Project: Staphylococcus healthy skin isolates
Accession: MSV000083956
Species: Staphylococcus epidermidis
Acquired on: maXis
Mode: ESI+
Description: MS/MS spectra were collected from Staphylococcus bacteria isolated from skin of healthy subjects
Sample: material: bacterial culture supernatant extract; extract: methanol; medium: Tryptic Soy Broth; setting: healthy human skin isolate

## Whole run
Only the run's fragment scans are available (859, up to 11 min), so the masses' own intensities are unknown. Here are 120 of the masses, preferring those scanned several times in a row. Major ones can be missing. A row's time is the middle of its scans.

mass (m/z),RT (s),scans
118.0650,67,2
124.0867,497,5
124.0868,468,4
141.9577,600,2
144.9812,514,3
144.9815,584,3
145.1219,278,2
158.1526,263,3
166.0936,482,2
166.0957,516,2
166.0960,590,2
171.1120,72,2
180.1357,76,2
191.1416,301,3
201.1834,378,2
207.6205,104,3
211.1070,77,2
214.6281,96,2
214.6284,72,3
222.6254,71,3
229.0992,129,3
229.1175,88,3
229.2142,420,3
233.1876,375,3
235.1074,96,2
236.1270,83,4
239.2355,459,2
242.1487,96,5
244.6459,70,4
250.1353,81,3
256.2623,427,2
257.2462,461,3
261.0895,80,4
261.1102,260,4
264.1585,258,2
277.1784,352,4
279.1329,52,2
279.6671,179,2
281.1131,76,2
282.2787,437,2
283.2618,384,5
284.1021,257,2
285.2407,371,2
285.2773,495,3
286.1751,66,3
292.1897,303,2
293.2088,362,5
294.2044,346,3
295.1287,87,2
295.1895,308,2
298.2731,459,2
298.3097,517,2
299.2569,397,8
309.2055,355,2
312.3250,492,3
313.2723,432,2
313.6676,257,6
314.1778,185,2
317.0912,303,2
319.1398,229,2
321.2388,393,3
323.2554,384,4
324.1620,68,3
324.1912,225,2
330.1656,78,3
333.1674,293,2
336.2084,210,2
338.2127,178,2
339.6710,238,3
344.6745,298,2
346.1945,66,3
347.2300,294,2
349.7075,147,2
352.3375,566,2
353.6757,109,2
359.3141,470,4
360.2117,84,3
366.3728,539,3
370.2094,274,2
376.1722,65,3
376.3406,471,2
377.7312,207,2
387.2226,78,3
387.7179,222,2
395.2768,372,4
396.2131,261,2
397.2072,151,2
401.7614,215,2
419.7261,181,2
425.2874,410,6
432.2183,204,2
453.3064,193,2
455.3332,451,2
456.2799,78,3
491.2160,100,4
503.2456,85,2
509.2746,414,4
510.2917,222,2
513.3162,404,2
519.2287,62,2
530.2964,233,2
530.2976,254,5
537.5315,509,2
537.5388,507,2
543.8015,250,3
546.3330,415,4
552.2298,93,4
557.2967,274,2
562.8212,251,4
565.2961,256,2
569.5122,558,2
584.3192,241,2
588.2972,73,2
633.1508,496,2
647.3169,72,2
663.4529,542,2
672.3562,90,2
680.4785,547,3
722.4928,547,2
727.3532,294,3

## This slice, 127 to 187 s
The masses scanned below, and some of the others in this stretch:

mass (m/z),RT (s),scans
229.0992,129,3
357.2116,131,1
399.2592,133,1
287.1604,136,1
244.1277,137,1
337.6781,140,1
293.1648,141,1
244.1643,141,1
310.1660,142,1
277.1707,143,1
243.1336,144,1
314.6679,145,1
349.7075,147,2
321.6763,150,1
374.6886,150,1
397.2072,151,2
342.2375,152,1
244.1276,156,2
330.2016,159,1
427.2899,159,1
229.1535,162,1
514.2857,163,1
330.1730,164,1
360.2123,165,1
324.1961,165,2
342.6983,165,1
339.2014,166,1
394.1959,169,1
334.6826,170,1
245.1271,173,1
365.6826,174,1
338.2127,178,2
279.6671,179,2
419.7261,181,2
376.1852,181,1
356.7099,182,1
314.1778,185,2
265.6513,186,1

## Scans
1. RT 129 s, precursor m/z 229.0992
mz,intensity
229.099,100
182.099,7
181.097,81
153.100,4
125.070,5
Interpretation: Tentatively cyclo(methionylpropyl), CSCCC1NC(=O)C2CCCN2C1=O or a related isomer (C10H16N2O2S, [M+H]+). Estimated probability 0.59.
Peaks:
- m/z 229.099 precursor
- m/z 181.097 C9H13N2O2+
- m/z 125.070 C6H9N2O+

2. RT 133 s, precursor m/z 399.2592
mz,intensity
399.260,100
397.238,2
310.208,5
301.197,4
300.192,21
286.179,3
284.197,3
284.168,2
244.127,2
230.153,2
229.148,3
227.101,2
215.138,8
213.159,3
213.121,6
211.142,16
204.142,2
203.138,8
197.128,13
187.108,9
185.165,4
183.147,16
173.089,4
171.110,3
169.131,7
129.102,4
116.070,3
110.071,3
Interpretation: Likely formula C19H34N4O5 ([M+H]+, ion C19H35N4O5+). Estimated probability 0.93. Class: Polypeptides. A better scan would help confirm this.
Ranked candidates for C19H34N4O5 [M+H]+:
- CCC(C)C(NC(=O)C1CCCN1C(=O)C(N)C(C)C)C(=O)NC(C)C(=O)O (in silico) 5%
- CC(C)CC(NC(=O)C1CCCN1C(=O)C(N)C(C)C)C(=O)NC(C)C(=O)O (in silico) 5%
- none of these 90%
Peaks:
- m/z 399.260 precursor
- m/z 300.192 C14H26N3O4+
- m/z 286.179 C18H24NO2+
- m/z 284.197 C14H26N3O3+
- m/z 244.127 C10H18N3O4+
- m/z 227.101 C10H15N2O4+
- m/z 215.138 C10H19N2O3+
- m/z 213.159 C11H21N2O2+
- m/z 203.138 C9H19N2O3+
- m/z 197.128 C10H17N2O2+
- m/z 187.108 C8H15N2O3+
- m/z 185.165 C10H21N2O+
- m/z 183.147 C10H19N2O+
- m/z 129.102 C6H13N2O+
- m/z 116.070 C5H10NO2+
- m/z 110.071 C5H8N3+

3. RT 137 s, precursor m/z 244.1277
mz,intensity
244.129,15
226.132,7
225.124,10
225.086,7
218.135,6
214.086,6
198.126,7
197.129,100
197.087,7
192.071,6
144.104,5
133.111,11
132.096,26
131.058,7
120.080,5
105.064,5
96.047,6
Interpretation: Tentative composition C10H18N3O4+. A better scan would help confirm this.

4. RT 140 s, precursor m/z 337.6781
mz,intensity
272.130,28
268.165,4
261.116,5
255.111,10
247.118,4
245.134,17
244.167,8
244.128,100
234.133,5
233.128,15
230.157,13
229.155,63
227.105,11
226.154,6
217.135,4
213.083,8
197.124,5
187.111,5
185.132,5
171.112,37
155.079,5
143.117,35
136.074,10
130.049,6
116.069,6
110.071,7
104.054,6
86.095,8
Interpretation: Small ions: 116.069 C5H10NO2+, 86.095 C5H12N+.

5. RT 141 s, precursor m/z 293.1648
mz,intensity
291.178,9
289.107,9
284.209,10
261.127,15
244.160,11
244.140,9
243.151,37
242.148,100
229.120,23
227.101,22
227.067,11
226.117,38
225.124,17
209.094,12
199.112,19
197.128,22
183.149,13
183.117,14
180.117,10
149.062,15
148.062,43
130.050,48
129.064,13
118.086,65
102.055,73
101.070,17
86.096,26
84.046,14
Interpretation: Small ions: 118.086 C5H12NO2+, 102.055 C4H8NO2+, 101.070 C4H9N2O+, 86.096 C5H12N+, 84.046 C4H6NO+. Often a marker: 86.096 (leucine or isoleucine immonium); isomers are possible.

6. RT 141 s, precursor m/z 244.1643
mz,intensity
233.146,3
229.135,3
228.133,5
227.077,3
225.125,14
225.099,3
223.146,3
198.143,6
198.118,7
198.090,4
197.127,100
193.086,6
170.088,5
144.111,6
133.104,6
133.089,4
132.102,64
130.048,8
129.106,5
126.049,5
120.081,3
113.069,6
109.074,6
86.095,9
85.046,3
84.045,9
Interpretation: Ranked ion formulas (unconfirmed): C11H22N3O3+, score 0.11. Small ions: 86.095 C5H12N+, 84.045 C4H6NO+.

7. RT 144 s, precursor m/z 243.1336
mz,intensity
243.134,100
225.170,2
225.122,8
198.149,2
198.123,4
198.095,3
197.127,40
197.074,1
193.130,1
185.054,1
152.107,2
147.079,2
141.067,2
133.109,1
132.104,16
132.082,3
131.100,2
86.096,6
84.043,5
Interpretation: Tentatively Pyroglutamylleucine, CC(C)CC(NC(=O)C1CCC(=O)N1)C(=O)O or a related isomer (C11H18N2O4, [M+H]+). Estimated probability 0.51. Class: Carboxylic acids and derivatives.
Ranked candidates for C11H18N2O4 [M+H]+:
- Pyroglutamylleucine, CC(C)CC(NC(=O)C1CCC(=O)N1)C(=O)O 43%
- PyroglutamylIsoleucine, CCC(C)C(NC(=O)C1CCC(=O)N1)C(=O)O 9%
- none of these 48%
Peaks:
- m/z 243.134 precursor
- m/z 225.122 C11H17N2O3+
- m/z 197.127 C10H17N2O2+
- m/z 152.107 C9H14NO+
- m/z 147.079 C10H11O+
- m/z 141.067 C6H9N2O2+
- m/z 132.104 C6H14NO2+
- m/z 132.082 C9H10N+
- m/z 86.096 C5H12N+
- m/z 84.043 C4H6NO+

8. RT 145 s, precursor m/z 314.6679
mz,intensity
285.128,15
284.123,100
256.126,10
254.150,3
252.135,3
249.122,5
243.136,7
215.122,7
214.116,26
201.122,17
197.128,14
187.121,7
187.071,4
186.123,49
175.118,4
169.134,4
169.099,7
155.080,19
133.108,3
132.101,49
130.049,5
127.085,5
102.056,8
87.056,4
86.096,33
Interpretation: Small ions: 102.056 C4H8NO2+, 86.096 C5H12N+. Often a marker: 86.096 (leucine or isoleucine immonium); isomers are possible.

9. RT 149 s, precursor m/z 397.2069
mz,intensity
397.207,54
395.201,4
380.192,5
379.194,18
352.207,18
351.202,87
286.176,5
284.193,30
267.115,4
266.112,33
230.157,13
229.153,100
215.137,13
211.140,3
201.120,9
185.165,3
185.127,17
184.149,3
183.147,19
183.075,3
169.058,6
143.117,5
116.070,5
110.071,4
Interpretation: Likely formula C18H28N4O6 ([M+H]+, ion C18H29N4O6+). Estimated probability 0.87.
Ranked candidates for C18H28N4O6 [M+H]+:
- CCC(C)C(NC(=O)C1CCCN1C(=O)CNC(=O)C1CCC(=O)N1)C(=O)O (in silico) 6%
- CC(C)CC(NC(=O)C1CCCN1C(=O)CNC(=O)C1CCC(=O)N1)C(=O)O (in silico) 4%
- none of these 90%
Peaks:
- m/z 379.194 C18H27N4O5+
- m/z 351.202 C17H27N4O4+
- m/z 286.176 C13H24N3O4+
- m/z 266.112 C12H16N3O4+
- m/z 229.153 C11H21N2O3+
- m/z 215.137 C10H19N2O3+
- m/z 185.127 C9H17N2O2+
- m/z 183.147 C10H19N2O+
- m/z 143.117 C7H15N2O+
- m/z 116.070 C5H10NO2+
- m/z 110.071 C5H8N3+

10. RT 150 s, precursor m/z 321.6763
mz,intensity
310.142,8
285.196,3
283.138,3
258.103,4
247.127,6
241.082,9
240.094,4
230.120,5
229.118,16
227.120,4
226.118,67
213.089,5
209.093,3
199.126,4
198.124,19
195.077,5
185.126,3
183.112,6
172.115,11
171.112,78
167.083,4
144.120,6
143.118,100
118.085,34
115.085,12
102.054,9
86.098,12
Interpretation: Small ions: 118.085 C5H12NO2+, 115.085 C5H11N2O+, 102.054 C4H8NO2+, 86.098 C5H12N+.

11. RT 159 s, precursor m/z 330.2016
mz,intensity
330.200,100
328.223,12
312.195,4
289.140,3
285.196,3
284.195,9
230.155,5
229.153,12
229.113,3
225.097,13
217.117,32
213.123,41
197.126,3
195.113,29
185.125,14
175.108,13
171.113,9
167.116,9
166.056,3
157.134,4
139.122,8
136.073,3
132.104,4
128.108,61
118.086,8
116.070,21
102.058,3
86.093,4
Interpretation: Tentative composition C15H28N3O5+. Estimated probability 0.77.
Peaks:
- m/z 330.200 precursor
- m/z 312.195 C15H26N3O4+
- m/z 284.195 C14H26N3O3+
- m/z 229.153 C11H21N2O3+
- m/z 217.117 C9H17N2O4+
- m/z 213.123 C10H17N2O3+
- m/z 195.113 C10H15N2O2+
- m/z 175.108 C7H15N2O3+
- m/z 171.113 C8H15N2O2+
- m/z 167.116 C9H15N2O+
- m/z 157.134 C8H17N2O+
- m/z 139.122 C8H15N2+
- m/z 128.108 C7H14NO+
- m/z 118.086 C5H12NO2+
- m/z 116.070 C5H10NO2+

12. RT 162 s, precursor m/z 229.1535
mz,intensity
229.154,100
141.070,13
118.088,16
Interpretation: The ion is C11H21N2O3+. A better scan would help confirm this.

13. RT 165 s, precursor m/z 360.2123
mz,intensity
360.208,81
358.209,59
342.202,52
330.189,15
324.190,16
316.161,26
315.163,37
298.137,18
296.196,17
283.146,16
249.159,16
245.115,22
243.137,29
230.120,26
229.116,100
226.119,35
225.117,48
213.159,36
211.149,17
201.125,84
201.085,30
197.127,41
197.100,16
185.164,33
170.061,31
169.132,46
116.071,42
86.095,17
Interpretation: Neutral losses: H2O to 342.202, 2 H2O to 324.190, CH2O2 + H2O to 296.196. Small ions: 116.071 C5H10NO2+, 86.095 C5H12N+. Often a marker: 86.095 (leucine or isoleucine immonium); isomers are possible.

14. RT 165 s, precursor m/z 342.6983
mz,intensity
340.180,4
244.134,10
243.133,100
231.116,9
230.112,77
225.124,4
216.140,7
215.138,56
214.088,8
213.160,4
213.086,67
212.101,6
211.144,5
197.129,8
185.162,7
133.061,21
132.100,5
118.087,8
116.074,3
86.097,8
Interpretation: Small ions: 118.087 C5H12NO2+, 86.097 C5H12N+.

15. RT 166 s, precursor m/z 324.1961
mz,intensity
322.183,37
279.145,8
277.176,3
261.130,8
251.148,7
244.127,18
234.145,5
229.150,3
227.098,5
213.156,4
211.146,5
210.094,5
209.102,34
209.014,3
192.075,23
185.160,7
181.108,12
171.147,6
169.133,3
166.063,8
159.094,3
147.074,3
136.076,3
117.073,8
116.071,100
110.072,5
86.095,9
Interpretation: Small ions: 116.071 C5H10NO2+, 86.095 C5H12N+.

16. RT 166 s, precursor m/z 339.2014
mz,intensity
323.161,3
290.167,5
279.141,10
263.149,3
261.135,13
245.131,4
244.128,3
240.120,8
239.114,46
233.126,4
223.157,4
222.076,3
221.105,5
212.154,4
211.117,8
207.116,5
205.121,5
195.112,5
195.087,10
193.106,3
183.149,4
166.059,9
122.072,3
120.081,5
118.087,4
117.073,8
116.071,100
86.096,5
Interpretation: Tentative composition C16H27N4O4+. Estimated probability 0.77.
Peaks:
- m/z 261.135 C13H17N4O2+
- m/z 239.114 C10H15N4O3+
- m/z 211.117 C9H15N4O2+
- m/z 205.121 C13H17O2+
- m/z 195.112 C10H15N2O2+
- m/z 195.087 C8H11N4O2+
- m/z 120.081 C8H10N+
- m/z 116.071 C5H10NO2+
- m/z 86.096 C5H12N+

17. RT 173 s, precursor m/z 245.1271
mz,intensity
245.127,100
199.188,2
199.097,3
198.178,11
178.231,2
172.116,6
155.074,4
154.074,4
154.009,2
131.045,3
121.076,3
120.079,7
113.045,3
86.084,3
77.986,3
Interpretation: The ion is C14H17N2O2+. A better scan would help confirm this.

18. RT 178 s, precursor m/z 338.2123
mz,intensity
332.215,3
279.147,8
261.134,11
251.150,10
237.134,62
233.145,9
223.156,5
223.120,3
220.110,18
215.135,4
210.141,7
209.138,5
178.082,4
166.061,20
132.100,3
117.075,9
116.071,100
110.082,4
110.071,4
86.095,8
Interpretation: Small ions: 116.071 C5H10NO2+, 86.095 C5H12N+.

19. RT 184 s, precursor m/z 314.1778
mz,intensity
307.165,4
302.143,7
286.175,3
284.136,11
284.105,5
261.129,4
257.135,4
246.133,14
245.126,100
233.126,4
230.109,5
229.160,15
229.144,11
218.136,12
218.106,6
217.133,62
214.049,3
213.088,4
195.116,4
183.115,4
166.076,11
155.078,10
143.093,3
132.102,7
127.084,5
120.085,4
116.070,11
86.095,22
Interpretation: Small ions: 116.070 C5H10NO2+, 86.095 C5H12N+. Often a marker: 86.095 (leucine or isoleucine immonium); isomers are possible.

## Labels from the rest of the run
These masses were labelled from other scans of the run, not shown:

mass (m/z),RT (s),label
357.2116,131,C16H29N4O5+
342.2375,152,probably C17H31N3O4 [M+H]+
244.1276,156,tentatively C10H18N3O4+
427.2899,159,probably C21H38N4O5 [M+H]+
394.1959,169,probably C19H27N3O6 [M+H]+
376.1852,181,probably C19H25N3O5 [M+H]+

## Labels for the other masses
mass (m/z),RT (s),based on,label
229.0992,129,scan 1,"tentatively cyclo(methionylpropyl) or an isomer, C10H16N2O2S [M+H]+"
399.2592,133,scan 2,probably C19H34N4O5 [M+H]+
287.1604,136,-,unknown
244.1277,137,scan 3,tentatively C10H18N3O4+
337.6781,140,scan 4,unknown
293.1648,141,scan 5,unknown
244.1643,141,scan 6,unknown
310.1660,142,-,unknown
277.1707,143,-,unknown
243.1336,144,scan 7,"tentatively Pyroglutamylleucine or an isomer, C11H18N2O4 [M+H]+"
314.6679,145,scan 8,unknown
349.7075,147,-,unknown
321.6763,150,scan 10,unknown
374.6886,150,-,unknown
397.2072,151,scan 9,probably C18H28N4O6 [M+H]+
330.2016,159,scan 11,tentatively C15H28N3O5+
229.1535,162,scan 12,probably C11H21N2O3+
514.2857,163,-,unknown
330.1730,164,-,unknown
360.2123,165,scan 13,unknown
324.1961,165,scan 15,unknown
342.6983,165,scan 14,unknown
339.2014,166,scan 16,tentatively C16H27N4O4+
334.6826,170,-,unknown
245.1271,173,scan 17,probably C14H17N2O2+
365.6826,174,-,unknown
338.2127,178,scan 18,unknown
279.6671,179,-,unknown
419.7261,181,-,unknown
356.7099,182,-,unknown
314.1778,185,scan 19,unknown
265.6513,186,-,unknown